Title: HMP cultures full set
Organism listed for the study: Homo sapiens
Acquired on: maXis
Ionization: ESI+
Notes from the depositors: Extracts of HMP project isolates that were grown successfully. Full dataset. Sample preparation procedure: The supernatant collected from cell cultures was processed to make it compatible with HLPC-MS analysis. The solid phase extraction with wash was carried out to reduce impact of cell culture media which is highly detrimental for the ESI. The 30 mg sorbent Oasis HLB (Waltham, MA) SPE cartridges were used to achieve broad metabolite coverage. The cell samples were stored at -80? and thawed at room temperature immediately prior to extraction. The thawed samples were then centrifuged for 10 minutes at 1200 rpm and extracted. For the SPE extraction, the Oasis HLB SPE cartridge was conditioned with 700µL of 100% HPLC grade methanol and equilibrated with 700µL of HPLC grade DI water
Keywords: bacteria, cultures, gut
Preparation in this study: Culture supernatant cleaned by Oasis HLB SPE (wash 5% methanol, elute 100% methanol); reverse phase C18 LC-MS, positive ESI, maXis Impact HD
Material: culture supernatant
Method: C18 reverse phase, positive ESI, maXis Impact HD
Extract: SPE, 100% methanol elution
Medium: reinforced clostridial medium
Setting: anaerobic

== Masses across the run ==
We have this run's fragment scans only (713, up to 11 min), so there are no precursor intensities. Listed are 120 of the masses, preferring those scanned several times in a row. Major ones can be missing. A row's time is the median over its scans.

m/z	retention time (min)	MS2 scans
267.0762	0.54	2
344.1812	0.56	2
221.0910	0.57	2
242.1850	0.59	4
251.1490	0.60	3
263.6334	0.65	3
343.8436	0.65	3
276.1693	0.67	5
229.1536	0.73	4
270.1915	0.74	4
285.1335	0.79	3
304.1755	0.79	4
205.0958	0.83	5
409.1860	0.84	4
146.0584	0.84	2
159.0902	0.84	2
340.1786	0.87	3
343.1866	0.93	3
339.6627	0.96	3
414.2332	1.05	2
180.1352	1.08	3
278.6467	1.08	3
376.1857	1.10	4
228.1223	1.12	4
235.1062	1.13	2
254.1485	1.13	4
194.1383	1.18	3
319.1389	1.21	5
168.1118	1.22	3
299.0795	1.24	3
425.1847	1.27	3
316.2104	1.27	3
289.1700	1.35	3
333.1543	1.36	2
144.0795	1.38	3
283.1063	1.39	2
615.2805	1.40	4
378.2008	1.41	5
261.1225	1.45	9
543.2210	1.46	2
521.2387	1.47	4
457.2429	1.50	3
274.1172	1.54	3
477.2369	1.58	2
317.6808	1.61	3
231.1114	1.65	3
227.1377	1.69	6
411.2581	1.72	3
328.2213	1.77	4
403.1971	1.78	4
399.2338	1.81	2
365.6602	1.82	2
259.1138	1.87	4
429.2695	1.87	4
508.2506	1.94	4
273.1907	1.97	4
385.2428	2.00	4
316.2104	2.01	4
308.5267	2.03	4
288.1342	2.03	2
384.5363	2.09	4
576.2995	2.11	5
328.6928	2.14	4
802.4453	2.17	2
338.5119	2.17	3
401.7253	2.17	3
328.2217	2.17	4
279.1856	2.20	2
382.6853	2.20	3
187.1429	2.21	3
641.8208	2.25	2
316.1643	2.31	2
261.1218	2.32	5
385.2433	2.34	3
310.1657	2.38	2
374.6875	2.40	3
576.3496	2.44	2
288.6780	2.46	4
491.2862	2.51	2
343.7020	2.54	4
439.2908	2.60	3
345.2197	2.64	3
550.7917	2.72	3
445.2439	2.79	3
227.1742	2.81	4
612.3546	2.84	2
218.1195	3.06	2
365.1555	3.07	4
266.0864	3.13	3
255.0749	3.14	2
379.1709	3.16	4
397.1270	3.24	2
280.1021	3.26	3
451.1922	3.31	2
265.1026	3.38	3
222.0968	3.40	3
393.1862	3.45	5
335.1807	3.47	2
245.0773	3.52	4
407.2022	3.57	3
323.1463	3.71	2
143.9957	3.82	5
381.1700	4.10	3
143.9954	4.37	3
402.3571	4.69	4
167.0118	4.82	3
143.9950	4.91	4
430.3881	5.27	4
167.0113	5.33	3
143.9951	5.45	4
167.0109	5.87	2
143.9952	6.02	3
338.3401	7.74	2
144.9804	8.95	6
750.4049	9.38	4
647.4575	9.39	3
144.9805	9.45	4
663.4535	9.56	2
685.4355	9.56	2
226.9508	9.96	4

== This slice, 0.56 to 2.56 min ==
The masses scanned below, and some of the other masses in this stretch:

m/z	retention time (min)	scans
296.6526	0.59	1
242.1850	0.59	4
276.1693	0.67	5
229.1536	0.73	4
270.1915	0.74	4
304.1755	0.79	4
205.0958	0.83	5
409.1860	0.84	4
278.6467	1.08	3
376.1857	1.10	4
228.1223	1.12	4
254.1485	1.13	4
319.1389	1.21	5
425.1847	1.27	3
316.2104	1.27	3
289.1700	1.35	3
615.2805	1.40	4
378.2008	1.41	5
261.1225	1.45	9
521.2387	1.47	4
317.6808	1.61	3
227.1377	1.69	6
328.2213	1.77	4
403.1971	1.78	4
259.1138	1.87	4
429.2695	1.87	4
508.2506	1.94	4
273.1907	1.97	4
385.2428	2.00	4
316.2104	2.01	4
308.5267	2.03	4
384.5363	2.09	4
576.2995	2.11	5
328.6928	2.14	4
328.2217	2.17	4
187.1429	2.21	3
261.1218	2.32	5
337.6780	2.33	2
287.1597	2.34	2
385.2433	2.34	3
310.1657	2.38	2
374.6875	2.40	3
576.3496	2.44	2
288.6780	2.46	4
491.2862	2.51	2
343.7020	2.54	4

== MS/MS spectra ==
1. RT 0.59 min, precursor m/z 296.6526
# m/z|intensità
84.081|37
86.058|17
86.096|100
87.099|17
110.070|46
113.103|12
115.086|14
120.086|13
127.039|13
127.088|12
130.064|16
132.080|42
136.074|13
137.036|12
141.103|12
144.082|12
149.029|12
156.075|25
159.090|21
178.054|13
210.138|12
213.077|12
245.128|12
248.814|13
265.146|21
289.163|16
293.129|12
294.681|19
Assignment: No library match. Formula: undetermined. Fragments with one fitting formula: 86.096 C5H12N+, 84.081 C5H10N+. Possible markers: 86.096 (leucine or isoleucine immonium), 84.081 (lysine or pipecolate immonium).

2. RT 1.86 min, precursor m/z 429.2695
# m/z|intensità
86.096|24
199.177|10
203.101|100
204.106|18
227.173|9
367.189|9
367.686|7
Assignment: Ion C20H37N4O6+, likely [M+H]+ of C20H36N4O6; structure open. Estimated probability 0.95. Class: Polypeptides.
Peaks: m/z 227.173 C12H23N2O2+ | m/z 203.101 C8H15N2O4+ | m/z 86.096 C5H12N+

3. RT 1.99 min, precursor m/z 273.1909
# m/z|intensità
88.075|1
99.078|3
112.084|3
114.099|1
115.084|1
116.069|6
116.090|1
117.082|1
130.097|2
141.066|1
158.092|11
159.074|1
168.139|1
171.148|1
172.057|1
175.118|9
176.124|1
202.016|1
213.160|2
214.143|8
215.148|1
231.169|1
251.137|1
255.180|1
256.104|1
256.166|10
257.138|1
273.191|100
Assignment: C12H24N4O3, [M+H]+: Arg-C6:0 or an isomer (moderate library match). CCCCCC(=O)NC(CCCN=C(N)N)C(=O)O.
Peaks: m/z 273.191 C12H25N4O3+ precursor | m/z 256.166 C12H22N3O3+ (loss of NH3) | m/z 255.180 C12H23N4O2+ (loss of H2O) | m/z 231.169 C11H23N2O3+ (loss of CH2N2) | m/z 214.143 C11H20NO3+ (loss of CH5N3) | m/z 213.160 C11H21N2O2+ (loss of CH4N2O) | m/z 175.118 C6H15N4O2+ (loss of C6H10O) | m/z 168.139 C10H18NO+ (loss of C2H7N3O2) | m/z 158.092 C6H12N3O2+ (loss of C6H13NO) | m/z 141.066 C6H9N2O2+ (loss of C6H16N2O) | m/z 130.097 C5H12N3O+ (loss of C7H13NO2) | m/z 88.075 C4H10NO+ (loss of C8H15N3O2)

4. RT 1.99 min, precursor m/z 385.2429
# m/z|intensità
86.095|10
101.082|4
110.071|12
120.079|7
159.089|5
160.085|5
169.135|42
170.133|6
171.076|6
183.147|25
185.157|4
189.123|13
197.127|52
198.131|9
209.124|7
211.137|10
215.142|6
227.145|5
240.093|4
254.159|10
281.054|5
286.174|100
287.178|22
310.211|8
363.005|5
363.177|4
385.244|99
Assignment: Ion C18H33N4O5+, likely [M+H]+ of C18H32N4O5; structure open. Estimated probability 0.94. Class: Polypeptides.
Structure candidates for C18H32N4O5 [M+H]+, most likely first: CC(C)CC(NC(=O)C1CCCN1C(=O)C(N)C(C)C)C(=O)NCC(=O)O (in silico) (15%) | CCC(C)C(NC(=O)C1CCCN1C(=O)C(N)C(C)C)C(=O)NCC(=O)O (in silico) (4%) | none of these (81%)
Peaks: m/z 385.244 C18H33N4O5+ precursor | m/z 310.211 C16H28N3O3+ (loss of C2H5NO2) | m/z 286.174 C13H24N3O4+ (loss of C5H9NO) | m/z 215.142 C15H19O+ | m/z 209.124 C6H17N4O4+ (loss of C12H16O) | m/z 197.127 C10H17N2O2+ (loss of C8H16N2O3) | m/z 189.123 C8H17N2O3+ (loss of C10H16N2O2) | m/z 171.076 C7H11N2O3+ | m/z 160.085 C9H10N3+ | m/z 120.079 C8H10N+ | m/z 110.071 C5H8N3+ | m/z 86.095 C5H12N+

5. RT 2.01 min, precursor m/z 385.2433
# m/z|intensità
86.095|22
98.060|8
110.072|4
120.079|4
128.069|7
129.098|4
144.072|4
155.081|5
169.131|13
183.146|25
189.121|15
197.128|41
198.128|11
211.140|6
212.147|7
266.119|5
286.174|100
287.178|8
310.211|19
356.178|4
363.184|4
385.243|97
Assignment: Ion C18H33N4O5+, likely [M+H]+ of C18H32N4O5; structure open. Estimated probability 0.96. Class: Polypeptides.
Structure candidates for C18H32N4O5 [M+H]+, most likely first: CC(C)CC(NC(=O)C1CCCN1C(=O)C(N)C(C)C)C(=O)NCC(=O)O (in silico) (15%) | CCC(C)C(NC(=O)C1CCCN1C(=O)C(N)C(C)C)C(=O)NCC(=O)O (in silico) (4%) | none of these (81%)
Peaks: m/z 385.243 C18H33N4O5+ precursor | m/z 310.211 C16H28N3O3+ (loss of C2H5NO2) | m/z 286.174 C13H24N3O4+ (loss of C5H9NO) | m/z 211.140 C6H19N4O4+ (loss of C12H14O) | m/z 198.128 C14H16N+ | m/z 197.128 C10H17N2O2+ (loss of C8H16N2O3) | m/z 155.081 C7H11N2O2+ | m/z 110.072 C5H8N3+ | m/z 98.060 C5H8NO+ | m/z 86.095 C5H12N+

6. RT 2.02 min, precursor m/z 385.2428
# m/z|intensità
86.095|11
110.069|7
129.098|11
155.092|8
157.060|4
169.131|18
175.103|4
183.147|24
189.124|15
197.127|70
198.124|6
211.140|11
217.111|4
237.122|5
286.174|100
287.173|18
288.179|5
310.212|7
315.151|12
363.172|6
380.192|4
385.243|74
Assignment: Ion C18H33N4O5+, likely [M+H]+ of C18H32N4O5; structure open. Estimated probability 0.94. Class: Polypeptides.
Structure candidates for C18H32N4O5 [M+H]+, most likely first: CC(C)CC(NC(=O)C1CCCN1C(=O)C(N)C(C)C)C(=O)NCC(=O)O (in silico) (7%) | CCC(C)C(NC(=O)C1CCCN1C(=O)C(N)C(C)C)C(=O)NCC(=O)O (in silico) (4%) | none of these (89%)
Peaks: m/z 385.243 C18H33N4O5+ precursor | m/z 310.212 C16H28N3O3+ (loss of C2H5NO2) | m/z 287.173 C17H23N2O2+ | m/z 286.174 C13H24N3O4+ (loss of C5H9NO) | m/z 237.122 C12H17N2O3+ (loss of C6H16N2O2) | m/z 211.140 C6H19N4O4+ (loss of C12H14O) | m/z 197.127 C10H17N2O2+ (loss of C8H16N2O3) | m/z 189.124 C8H17N2O3+ (loss of C10H16N2O2) | m/z 157.060 C6H9N2O3+ | m/z 155.092 C6H11N4O+ | m/z 86.095 C5H12N+

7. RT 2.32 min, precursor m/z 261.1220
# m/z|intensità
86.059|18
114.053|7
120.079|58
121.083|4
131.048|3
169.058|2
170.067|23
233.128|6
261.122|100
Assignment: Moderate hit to cyclo(Phe-4-Hyp), O=C1NC(Cc2ccccc2)C(=O)N2CC(O)CC12; C14H16N2O3 as [M+H]+. The formula is firmer than the structure. (Organic acids and derivatives > Carboxylic acids and derivatives).
Peaks: m/z 261.122 C14H17N2O3+ precursor | m/z 233.128 C13H17N2O2+ (loss of CO) | m/z 170.067 C7H10N2O3+• | m/z 131.048 C9H7O+ (loss of C5H10N2O2)

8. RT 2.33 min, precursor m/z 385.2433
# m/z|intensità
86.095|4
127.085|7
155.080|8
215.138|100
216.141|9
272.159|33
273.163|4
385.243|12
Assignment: Ion C18H33N4O5+, likely [M+H]+ of C18H32N4O5; structure open. Estimated probability 0.99. Class: Polypeptides.
Structure candidates for C18H32N4O5 [M+H]+, most likely first: CCC(C)C(N)C(=O)NCC(=O)N1CCCC1C(=O)NC(C(=O)O)C(C)C (in silico) (11%) | CC(C)CC(N)C(=O)NCC(=O)N1CCCC1C(=O)NC(C(=O)O)C(C)C (in silico) (11%) | none of these (78%)
Peaks: m/z 385.243 C18H33N4O5+ precursor | m/z 272.159 C12H22N3O4+ (loss of C6H11NO) | m/z 215.138 C10H19N2O3+ (loss of C8H14N2O2) | m/z 155.080 C7H11N2O2+ | m/z 86.095 C5H12N+

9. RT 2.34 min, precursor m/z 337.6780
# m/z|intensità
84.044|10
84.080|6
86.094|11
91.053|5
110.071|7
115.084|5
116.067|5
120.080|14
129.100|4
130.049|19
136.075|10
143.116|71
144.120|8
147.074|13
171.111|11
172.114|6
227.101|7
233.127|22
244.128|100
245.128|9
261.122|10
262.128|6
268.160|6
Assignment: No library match. Formula: undetermined. Fragments with one fitting formula: 130.049 C5H8NO3+, 84.080 C5H10N+, 84.044 C4H6NO+.

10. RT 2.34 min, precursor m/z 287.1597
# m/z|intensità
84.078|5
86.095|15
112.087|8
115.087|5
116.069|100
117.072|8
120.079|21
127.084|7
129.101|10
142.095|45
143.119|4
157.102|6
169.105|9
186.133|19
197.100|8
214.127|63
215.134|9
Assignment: Ion formula probably C13H23N2O5+. This spectrum alone may not be enough to confirm it.

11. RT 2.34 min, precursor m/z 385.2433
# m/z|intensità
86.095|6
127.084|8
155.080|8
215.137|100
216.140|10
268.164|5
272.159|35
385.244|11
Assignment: Ion C18H33N4O5+, likely [M+H]+ of C18H32N4O5; structure open. Estimated probability 0.99. Class: Polypeptides.
Structure candidates for C18H32N4O5 [M+H]+, most likely first: CCC(C)C(N)C(=O)NCC(=O)N1CCCC1C(=O)NC(C(=O)O)C(C)C (in silico) (11%) | CC(C)CC(N)C(=O)NCC(=O)N1CCCC1C(=O)NC(C(=O)O)C(C)C (in silico) (11%) | none of these (78%)
Peaks: m/z 385.244 C18H33N4O5+ precursor | m/z 272.159 C12H22N3O4+ (loss of C6H11NO) | m/z 268.164 C13H22N3O3+ (loss of C5H11NO2) | m/z 215.137 C10H19N2O3+ (loss of C8H14N2O2) | m/z 155.080 C7H11N2O2+ | m/z 86.095 C5H12N+

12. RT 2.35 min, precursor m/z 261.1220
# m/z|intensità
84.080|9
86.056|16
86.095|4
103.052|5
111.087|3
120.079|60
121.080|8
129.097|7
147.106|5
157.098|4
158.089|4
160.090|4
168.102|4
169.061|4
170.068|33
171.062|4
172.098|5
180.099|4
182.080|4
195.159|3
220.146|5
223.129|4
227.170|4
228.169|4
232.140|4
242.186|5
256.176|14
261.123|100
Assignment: Ion C14H17N2O3+, likely [M+H]+ of C14H16N2O3; structure open.

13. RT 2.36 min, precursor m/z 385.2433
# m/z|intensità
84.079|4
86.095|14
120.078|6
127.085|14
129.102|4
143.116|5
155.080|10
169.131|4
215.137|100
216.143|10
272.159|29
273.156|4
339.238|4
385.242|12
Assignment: Ion C18H33N4O5+, likely [M+H]+ of C18H32N4O5; structure open. Estimated probability 0.96. Class: Polypeptides.
Structure candidates for C18H32N4O5 [M+H]+, most likely first: CCC(C)C(N)C(=O)NCC(=O)N1CCCC1C(=O)NC(C(=O)O)C(C)C (in silico) (11%) | CC(C)CC(N)C(=O)NCC(=O)N1CCCC1C(=O)NC(C(=O)O)C(C)C (in silico) (11%) | none of these (78%)
Peaks: m/z 385.242 C18H33N4O5+ precursor | m/z 339.238 C17H31N4O3+ (loss of CH2O2) | m/z 273.156 C11H21N4O4+ (loss of C7H12O) | m/z 272.159 C12H22N3O4+ (loss of C6H11NO) | m/z 215.137 C10H19N2O3+ (loss of C8H14N2O2) | m/z 155.080 C7H11N2O2+ | m/z 129.102 C6H13N2O+ | m/z 127.085 C6H11N2O+ | m/z 86.095 C5H12N+

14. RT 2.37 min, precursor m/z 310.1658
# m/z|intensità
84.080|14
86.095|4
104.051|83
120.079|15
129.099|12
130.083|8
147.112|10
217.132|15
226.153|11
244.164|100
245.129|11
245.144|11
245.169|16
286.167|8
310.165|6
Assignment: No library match. Formula: undetermined. Fragments with one fitting formula: 84.080 C5H10N+.

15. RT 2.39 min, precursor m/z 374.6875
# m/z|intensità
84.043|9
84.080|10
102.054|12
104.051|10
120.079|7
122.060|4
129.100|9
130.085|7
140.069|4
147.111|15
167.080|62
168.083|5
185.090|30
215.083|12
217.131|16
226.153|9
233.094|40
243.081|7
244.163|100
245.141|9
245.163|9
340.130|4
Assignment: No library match. Formula: undetermined. Fragments with one fitting formula: 147.111 C6H15N2O2+, 102.054 C4H8NO2+, 84.080 C5H10N+.

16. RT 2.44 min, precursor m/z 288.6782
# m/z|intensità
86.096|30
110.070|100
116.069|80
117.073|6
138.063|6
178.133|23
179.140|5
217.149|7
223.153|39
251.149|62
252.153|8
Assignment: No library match. Formula: undetermined. Fragments with one fitting formula: 86.096 C5H12N+. Possible markers: 86.096 (leucine or isoleucine immonium).

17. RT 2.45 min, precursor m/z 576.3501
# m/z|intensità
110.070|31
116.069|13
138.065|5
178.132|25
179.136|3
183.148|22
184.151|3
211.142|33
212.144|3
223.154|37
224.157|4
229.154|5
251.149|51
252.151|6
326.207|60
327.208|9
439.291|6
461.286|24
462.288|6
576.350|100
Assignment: Ion C28H46N7O6+, likely [M+H]+ of C28H45N7O6; structure open. Estimated probability 0.99. Class: Polypeptides.
Structure candidates for C28H45N7O6 [M+H]+, most likely first: CC(C)CC(NC(=O)C1CCCN1C(=O)C(CC(C)C)NC(=O)C(N)Cc1cnc[nH]1)C(=O)N1CCCC1C(=O)O (13%) | CCC(C)C(NC(=O)C1CCCN1C(=O)C(NC(=O)C(N)Cc1cnc[nH]1)C(C)CC)C(=O)N1CCCC1C(=O)O (in silico) (4%) | CCC(C)C(NC(=O)C(N)Cc1cnc[nH]1)C(=O)N1CCCC1C(=O)NC(CC(C)C)C(=O)N1CCCC1C(=O)O (in silico) (3%) | none of these (80%)
Peaks: m/z 576.350 C28H46N7O6+ precursor | m/z 229.154 C11H21N2O3+ | m/z 211.142 C11H19N2O2+ | m/z 183.148 C10H19N2O+ | m/z 178.132 C10H16N3+ | m/z 138.065 C6H8N3O+ | m/z 110.070 C5H8N3+

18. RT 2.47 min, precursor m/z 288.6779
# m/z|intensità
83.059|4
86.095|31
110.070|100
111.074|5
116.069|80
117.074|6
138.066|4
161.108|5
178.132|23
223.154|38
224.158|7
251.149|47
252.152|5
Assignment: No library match. Formula: undetermined. Fragments with one fitting formula: 86.095 C5H12N+. Possible markers: 86.095 (leucine or isoleucine immonium).

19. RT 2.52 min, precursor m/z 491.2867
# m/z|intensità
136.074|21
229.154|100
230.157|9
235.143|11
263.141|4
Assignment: Composition C25H39N4O6+; not identified further. Estimated probability 0.99. Class: Carboxylic acids and derivatives.
Peaks: m/z 235.143 C13H19N2O2+ | m/z 229.154 C11H21N2O3+ | m/z 136.074 C8H10NO+

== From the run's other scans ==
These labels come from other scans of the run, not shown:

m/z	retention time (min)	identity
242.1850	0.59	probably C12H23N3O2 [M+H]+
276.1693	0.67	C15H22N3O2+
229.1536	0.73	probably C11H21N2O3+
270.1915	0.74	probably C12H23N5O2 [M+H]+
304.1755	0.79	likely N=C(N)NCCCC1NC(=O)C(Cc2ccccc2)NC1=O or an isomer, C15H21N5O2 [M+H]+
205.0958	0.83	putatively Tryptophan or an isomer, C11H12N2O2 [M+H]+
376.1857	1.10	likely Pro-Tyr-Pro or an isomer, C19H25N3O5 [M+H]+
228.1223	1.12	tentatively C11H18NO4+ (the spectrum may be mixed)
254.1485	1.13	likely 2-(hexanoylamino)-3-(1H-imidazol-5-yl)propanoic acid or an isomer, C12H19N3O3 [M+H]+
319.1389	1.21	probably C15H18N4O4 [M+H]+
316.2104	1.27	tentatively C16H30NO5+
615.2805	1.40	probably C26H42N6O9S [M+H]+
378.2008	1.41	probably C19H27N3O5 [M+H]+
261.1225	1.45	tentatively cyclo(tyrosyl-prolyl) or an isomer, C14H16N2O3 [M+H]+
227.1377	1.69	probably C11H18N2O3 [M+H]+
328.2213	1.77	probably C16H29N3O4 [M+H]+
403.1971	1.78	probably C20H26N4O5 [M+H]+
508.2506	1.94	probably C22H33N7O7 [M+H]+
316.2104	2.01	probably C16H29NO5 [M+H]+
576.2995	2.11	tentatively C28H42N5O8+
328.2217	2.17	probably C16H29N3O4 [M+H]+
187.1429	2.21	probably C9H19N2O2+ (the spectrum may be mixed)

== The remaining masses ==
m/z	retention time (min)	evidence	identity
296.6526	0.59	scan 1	unknown
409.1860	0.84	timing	probably [2M+H]+ of the molecule that gives 205.0958 (putatively Tryptophan or an isomer)
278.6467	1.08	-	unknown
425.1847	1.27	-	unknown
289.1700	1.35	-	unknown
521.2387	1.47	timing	probably [2M+H]+ of the molecule that gives 261.1225 (tentatively cyclo(tyrosyl-prolyl) or an isomer)
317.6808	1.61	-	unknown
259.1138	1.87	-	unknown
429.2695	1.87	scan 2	probably C20H36N4O6 [M+H]+
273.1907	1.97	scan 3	tentatively Arg-C6:0 or an isomer, C12H24N4O3 [M+H]+
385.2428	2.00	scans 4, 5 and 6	probably C18H32N4O5 [M+H]+
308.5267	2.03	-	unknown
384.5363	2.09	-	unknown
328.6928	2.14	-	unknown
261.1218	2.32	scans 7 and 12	tentatively cyclo(Phe-4-Hyp) or an isomer, C14H16N2O3 [M+H]+
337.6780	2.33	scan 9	unknown
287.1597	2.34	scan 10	tentatively C13H23N2O5+
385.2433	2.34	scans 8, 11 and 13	probably C18H32N4O5 [M+H]+
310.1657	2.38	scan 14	unknown
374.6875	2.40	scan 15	unknown
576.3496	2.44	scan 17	probably C28H45N7O6 [M+H]+
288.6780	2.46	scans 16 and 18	unknown
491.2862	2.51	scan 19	C25H39N4O6+
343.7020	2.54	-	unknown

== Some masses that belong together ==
- At 0.83 min, 2 masses probably come from one molecule, putatively Tryptophan or an isomer (C11H12N2O2): 205.0958 [M+H]+ and 409.1860 [2M+H]+.
- At 1.45 min, 2 masses probably come from one molecule, tentatively cyclo(tyrosyl-prolyl) or an isomer (C14H16N2O3): 261.1225 [M+H]+ and 521.2387 [2M+H]+.